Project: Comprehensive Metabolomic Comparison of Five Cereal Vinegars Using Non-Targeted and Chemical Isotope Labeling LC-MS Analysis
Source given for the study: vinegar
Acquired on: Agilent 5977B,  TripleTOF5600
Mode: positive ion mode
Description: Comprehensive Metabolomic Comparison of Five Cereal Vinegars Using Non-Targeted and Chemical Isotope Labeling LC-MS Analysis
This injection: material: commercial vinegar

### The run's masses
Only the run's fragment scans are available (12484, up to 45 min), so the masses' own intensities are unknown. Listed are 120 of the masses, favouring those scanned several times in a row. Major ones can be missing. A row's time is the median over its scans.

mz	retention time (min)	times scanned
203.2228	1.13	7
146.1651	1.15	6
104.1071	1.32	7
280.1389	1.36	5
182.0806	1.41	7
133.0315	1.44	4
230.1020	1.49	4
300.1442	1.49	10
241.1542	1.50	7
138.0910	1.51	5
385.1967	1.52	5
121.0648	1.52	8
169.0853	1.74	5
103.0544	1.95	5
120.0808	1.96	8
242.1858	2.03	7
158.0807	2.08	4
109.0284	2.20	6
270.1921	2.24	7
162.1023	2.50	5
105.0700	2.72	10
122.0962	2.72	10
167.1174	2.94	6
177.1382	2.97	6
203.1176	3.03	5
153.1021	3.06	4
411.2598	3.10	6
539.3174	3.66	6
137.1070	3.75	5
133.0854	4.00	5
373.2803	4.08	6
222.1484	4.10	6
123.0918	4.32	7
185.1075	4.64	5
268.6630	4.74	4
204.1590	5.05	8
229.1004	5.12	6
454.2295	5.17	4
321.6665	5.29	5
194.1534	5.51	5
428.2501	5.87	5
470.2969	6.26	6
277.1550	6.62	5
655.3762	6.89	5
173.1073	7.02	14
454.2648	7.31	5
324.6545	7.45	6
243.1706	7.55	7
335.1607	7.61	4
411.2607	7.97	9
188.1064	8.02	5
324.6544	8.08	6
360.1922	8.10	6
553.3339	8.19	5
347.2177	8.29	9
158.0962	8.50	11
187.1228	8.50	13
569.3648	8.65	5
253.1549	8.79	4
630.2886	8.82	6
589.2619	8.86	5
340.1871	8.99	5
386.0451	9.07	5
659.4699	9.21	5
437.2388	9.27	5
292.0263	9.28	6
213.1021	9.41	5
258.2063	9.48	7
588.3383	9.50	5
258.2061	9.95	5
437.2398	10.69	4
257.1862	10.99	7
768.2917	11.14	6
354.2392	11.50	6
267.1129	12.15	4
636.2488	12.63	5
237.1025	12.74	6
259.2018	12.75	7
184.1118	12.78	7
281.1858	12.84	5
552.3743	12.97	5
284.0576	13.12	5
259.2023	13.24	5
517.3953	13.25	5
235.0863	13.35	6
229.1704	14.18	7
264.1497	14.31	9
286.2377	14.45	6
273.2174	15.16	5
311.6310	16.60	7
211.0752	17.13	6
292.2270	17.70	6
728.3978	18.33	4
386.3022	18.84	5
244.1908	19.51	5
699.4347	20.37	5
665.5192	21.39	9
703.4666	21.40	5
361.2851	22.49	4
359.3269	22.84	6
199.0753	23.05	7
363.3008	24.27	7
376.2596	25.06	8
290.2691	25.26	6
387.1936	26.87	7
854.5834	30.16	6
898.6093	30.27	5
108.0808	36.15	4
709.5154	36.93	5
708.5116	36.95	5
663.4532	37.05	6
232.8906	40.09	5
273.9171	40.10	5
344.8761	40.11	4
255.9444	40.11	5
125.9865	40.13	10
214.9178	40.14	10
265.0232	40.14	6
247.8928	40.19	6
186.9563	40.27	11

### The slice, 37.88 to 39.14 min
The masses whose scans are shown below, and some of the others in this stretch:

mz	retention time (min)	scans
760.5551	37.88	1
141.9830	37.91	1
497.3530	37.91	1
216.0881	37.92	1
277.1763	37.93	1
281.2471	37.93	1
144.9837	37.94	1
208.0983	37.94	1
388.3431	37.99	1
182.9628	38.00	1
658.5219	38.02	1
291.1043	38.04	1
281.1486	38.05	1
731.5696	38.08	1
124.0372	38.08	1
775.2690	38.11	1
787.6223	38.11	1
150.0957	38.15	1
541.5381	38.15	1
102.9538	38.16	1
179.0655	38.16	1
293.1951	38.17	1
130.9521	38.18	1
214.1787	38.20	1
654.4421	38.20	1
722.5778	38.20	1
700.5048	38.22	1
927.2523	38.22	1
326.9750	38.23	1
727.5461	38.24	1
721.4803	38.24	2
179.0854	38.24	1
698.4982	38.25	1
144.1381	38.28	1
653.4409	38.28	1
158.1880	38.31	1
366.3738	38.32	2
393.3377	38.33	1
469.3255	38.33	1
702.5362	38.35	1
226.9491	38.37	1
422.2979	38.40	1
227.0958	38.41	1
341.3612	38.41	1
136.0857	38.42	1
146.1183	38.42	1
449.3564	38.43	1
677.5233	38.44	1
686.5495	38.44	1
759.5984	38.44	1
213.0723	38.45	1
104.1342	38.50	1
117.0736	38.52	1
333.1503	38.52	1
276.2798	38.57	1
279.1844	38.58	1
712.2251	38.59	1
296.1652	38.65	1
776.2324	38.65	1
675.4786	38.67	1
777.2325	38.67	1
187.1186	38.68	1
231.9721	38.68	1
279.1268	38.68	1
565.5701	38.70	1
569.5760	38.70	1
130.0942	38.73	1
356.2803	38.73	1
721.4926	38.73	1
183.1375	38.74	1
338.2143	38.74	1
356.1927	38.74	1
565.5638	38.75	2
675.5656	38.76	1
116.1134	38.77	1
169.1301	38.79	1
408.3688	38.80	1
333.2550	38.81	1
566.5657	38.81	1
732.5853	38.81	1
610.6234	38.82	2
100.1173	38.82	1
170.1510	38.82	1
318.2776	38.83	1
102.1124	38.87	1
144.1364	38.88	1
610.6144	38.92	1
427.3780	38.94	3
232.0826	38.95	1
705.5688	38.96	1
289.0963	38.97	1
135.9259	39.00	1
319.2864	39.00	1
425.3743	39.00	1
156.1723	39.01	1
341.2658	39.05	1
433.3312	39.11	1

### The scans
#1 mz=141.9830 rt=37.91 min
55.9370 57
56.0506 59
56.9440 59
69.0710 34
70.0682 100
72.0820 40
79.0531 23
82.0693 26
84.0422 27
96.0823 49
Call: Unknown.

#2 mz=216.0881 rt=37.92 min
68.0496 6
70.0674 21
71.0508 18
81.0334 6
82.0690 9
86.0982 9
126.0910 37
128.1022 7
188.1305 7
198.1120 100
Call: Ion formula probably C10H10N5O+. The call may need more than this one scan. Much of the strong signal is not assigned to this ion.

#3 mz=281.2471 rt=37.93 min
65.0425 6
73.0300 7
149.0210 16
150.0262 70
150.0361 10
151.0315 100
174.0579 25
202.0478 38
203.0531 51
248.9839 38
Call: Ion formula probably C18H33O2+. The call may need more than this one scan. Much of the strong signal is not assigned to this ion.

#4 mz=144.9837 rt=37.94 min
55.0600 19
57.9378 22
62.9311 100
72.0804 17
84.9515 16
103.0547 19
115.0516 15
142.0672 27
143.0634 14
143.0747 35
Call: Ion formula probably C5H2N2NaS+. Much of the strong signal is not assigned to this ion.

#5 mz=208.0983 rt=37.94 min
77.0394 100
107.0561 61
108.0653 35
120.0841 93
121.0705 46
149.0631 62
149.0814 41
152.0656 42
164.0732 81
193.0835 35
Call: Small ions: 108.0653 C3H10NO3+, 77.0394 C6H5+.

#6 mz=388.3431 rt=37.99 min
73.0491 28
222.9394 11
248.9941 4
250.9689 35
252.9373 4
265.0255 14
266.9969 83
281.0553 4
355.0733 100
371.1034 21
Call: Reads as siloxane background ion.

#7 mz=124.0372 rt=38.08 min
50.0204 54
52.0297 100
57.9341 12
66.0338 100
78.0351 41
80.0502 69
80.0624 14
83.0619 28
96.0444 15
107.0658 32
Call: Not annotated.

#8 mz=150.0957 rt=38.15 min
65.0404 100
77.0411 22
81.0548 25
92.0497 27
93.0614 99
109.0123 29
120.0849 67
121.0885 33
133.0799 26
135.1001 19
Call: Losses from the precursor: CH2O to 120.0849.

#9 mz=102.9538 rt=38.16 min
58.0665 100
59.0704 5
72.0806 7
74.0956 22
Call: No confident match or formula.

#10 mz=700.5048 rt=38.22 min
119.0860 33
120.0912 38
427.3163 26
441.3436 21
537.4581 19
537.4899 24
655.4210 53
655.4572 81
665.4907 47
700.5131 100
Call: Small ions: 119.0860 C9H11+.

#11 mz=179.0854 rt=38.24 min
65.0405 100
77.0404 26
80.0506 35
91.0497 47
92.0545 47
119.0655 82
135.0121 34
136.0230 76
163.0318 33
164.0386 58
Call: Losses from the precursor: C2H4O2 to 119.0655.

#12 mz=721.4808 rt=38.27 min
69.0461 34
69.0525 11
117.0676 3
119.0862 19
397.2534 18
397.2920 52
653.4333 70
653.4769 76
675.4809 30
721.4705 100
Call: Ranked ion formulas (unconfirmed): C41H70O8P+ 0.34; C48H65O5+ 0.10. Small ions: 119.0862 C9H11+.

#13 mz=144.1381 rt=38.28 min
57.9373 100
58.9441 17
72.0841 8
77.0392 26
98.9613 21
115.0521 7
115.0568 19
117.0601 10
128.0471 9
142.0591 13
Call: Ion formula probably C8H18NO+. Much of the strong signal is not assigned to this ion.

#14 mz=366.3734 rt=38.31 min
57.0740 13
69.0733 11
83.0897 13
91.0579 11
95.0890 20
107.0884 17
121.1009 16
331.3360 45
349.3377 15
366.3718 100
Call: Probably FA 24:1 amide, C24H47NO, as [M+H]+.

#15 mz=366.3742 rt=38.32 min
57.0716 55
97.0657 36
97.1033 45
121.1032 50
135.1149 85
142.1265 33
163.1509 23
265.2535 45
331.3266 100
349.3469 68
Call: Losses from the precursor: NH3 to 349.3469. Small ions: 97.0657 C6H9O+.

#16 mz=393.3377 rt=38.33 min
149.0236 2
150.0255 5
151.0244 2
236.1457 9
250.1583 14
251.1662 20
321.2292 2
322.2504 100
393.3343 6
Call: Ranked ion formulas (unconfirmed): C25H45O3+ 0.48.

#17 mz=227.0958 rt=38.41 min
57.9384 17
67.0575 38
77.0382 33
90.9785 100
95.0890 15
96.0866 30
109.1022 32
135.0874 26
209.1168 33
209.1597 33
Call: Small ions: 109.1022 C8H13+, 77.0382 C6H5+.

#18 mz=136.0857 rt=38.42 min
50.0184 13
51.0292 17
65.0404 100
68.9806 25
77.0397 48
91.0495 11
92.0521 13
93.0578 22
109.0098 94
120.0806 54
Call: Not annotated.

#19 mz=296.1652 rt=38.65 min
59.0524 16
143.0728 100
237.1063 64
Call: Ion formula probably C19H22NO2+.
Peak assignments: 143.0728 C10H9N+•

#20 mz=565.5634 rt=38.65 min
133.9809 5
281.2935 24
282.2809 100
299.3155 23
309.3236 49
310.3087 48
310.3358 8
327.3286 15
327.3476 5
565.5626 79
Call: Likely N-[2-(hexadecanoylamino)ethyl]octadecanamide, CCCCCCCCCCCCCCCCCC(=O)NCCNC(=O)CCCCCCCCCCCCCCC or a close isomer (C36H72N2O2, [M+H]+).
Peak assignments: 281.2935 C18H37N2+; 282.2809 C18H36NO+; 310.3087 C20H40NO+; 565.5626 C36H73N2O2+ precursor

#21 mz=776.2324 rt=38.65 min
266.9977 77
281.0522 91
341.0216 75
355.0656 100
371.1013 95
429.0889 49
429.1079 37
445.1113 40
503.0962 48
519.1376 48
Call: Reads as siloxane background ion.

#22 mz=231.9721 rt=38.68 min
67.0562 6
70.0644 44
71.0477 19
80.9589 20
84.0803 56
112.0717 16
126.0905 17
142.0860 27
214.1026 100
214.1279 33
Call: Unknown.

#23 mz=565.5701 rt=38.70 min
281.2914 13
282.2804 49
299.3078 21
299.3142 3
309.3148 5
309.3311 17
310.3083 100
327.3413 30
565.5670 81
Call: Likely N-[2-(hexadecanoylamino)ethyl]octadecanamide, CCCCCCCCCCCCCCCCCC(=O)NCCNC(=O)CCCCCCCCCCCCCCC or a close isomer (C36H72N2O2, [M+H]+).
Peak assignments: 282.2804 C18H36NO+; 299.3078 C18H39N2O+; 309.3148 C21H41O+; 310.3083 C20H40NO+; 565.5670 C36H73N2O2+ precursor

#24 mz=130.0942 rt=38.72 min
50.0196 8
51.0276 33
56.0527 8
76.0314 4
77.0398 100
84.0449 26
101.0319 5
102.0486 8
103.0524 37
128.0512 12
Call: Unassigned.

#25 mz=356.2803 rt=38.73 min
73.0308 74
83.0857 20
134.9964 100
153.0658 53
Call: Ion formula probably C20H38NO4+.

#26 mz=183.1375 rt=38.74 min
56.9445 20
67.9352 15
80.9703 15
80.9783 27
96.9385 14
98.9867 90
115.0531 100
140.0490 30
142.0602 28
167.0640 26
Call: Unknown.

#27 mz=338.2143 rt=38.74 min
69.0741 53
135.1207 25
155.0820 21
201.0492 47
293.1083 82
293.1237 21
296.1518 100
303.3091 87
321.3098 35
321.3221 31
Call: Unknown.

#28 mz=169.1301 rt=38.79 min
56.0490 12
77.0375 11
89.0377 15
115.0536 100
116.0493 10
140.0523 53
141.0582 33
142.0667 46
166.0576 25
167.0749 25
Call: No annotation.

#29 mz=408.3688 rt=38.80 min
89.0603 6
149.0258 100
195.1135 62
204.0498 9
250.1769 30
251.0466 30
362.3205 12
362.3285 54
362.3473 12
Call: Losses from the precursor: C2H6O to 362.3285. Small ions: 89.0603 C4H9O2+.

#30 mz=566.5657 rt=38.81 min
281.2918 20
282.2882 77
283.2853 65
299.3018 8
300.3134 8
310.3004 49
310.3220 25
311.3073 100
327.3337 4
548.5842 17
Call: Ion formula probably C36H73N2O2+. What was isolated is the M+1 isotope of that ion.

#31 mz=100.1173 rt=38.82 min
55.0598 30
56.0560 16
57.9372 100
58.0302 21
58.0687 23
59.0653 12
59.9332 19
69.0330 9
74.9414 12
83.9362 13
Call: Losses from the precursor: C2H7N to 55.0598.

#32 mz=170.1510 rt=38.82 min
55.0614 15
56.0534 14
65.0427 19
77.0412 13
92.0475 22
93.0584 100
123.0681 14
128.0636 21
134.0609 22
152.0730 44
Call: Unknown.

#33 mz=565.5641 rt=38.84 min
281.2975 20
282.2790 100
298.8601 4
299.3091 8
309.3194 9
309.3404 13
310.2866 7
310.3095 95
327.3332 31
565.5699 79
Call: Likely N-[2-(hexadecanoylamino)ethyl]octadecanamide, CCCCCCCCCCCCCCCCCC(=O)NCCNC(=O)CCCCCCCCCCCCCCC or a close isomer (C36H72N2O2, [M+H]+). Class: Fatty Acyls.
Peak assignments: 282.2790 C18H36NO+; 310.3095 C20H40NO+; 565.5699 C36H73N2O2+ precursor

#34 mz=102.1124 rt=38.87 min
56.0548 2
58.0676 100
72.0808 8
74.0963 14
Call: Unassigned.

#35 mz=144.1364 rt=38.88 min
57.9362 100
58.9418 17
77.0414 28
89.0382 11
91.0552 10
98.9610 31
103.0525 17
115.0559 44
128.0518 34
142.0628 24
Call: Unassigned.

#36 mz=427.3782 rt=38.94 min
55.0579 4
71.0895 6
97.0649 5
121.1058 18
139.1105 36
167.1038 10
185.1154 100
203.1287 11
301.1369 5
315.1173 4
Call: Composition C26H51O4+; not identified further. This scan alone may not settle the call. Much of the strong signal is not assigned to this ion.

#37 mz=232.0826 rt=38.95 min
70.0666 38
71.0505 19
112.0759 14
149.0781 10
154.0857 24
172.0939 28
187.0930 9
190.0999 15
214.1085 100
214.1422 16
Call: Unknown.

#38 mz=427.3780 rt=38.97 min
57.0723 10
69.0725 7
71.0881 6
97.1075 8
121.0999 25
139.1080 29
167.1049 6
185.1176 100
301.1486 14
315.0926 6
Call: Likely formula C26H50O4 ([M+H]+, ion C26H51O4+). This scan alone may not settle the call.
Structure candidates for C26H50O4 [M+H]+, most likely first: bis (2ethylhexyl) sebacate, CCCCC(CC)COC(=O)CCCCCCCCC(=O)OCC(CC)CCCC 0.20; Dioctyl sebacate, CCCCCCCCOC(=O)CCCCCCCCC(=O)OCCCCCCCC 0.08; other 0.72
Peak assignments: 185.1176 C10H17O3+

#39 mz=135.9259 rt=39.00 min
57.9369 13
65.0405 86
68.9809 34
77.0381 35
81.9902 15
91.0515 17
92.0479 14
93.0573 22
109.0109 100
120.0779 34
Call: Unknown.

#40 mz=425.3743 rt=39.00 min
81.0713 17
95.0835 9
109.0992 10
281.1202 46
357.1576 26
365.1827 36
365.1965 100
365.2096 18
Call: Ion formula probably C25H49N2O3+. The call may need more than this one scan.

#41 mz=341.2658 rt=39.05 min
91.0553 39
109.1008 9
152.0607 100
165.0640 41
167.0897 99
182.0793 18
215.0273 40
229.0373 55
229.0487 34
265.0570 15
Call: Small ions: 109.1008 C8H13+, 91.0553 C7H7+. Often a marker: 91.0553 (benzyl or tropylium); isomers are possible.

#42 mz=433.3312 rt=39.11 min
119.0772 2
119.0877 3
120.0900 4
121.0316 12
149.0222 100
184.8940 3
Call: Ion formula probably C27H45O4+.
Structure candidates for C27H44O4 [M+H]+, most likely first: 2-O-decyl 1-O-nonyl benzene-1,2-dicarboxylate, CCCCCCCCCCOC(=O)c1ccccc1C(=O)OCCCCCCCCC 0.10; other 0.90
Peak assignments: 149.0222 C8H5O3+

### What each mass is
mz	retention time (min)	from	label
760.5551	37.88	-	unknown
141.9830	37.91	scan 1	unknown
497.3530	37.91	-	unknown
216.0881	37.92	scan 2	tentatively C10H10N5O+ (the spectrum may be mixed)
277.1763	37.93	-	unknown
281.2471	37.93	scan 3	tentatively C18H33O2+ (the spectrum may be mixed)
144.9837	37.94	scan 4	tentatively C5H2N2NaS+ (the spectrum may be mixed)
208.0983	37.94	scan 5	unknown
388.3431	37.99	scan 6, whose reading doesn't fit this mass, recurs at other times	unknown (perhaps background, or a peak's tail)
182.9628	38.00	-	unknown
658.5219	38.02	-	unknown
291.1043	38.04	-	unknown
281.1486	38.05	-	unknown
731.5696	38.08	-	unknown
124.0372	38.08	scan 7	unknown
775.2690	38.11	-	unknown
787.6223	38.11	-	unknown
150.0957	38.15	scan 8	unknown
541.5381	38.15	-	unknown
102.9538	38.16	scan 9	unknown
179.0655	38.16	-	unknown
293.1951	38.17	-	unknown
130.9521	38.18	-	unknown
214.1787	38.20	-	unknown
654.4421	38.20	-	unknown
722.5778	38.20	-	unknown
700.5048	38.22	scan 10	unknown
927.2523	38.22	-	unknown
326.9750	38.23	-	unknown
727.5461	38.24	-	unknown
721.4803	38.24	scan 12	unknown
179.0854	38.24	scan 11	unknown
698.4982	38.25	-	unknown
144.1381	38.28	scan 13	tentatively C8H18NO+ (the spectrum may be mixed)
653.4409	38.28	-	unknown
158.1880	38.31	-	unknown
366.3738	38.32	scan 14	likely FA 24:1 amide, C24H47NO [M+H]+, usually a lab contaminant
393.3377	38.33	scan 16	unknown
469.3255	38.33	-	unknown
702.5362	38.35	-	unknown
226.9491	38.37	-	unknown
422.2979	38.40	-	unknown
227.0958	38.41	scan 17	unknown
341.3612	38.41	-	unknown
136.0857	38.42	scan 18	unknown
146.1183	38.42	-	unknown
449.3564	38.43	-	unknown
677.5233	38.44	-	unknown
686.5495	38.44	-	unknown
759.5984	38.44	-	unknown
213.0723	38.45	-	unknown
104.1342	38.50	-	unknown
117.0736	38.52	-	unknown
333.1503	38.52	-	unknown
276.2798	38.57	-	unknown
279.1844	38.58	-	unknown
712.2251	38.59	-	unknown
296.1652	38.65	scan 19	tentatively C19H22NO2+
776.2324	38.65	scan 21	probably a siloxane background ion
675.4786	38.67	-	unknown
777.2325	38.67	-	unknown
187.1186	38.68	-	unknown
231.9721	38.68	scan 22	unknown
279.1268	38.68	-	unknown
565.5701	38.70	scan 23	likely N-[2-(hexadecanoylamino)ethyl]octadecanamide or an isomer, C36H72N2O2 [M+H]+, usually a lab contaminant
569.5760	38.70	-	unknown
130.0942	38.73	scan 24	unknown
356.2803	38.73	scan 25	tentatively C20H38NO4+
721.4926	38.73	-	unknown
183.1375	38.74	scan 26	unknown
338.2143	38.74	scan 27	unknown
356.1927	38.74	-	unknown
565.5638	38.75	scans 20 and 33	likely N-[2-(hexadecanoylamino)ethyl]octadecanamide or an isomer, C36H72N2O2 [M+H]+, usually a lab contaminant
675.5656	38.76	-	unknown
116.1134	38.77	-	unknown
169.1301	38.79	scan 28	unknown
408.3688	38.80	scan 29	unknown
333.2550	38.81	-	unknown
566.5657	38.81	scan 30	perhaps an isotope peak of C36H73N2O2+
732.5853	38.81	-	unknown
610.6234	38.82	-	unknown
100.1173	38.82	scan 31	unknown
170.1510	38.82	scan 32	unknown
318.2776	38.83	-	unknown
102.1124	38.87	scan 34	unknown
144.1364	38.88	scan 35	unknown
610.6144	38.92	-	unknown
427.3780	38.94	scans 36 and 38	probably C26H50O4 [M+H]+
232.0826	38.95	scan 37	unknown
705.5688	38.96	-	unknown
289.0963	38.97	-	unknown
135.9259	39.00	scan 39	unknown
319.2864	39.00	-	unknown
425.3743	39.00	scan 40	tentatively C25H49N2O3+
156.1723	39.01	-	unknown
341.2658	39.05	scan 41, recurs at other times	unknown (perhaps background, or a peak's tail)
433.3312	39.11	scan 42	tentatively C27H45O4+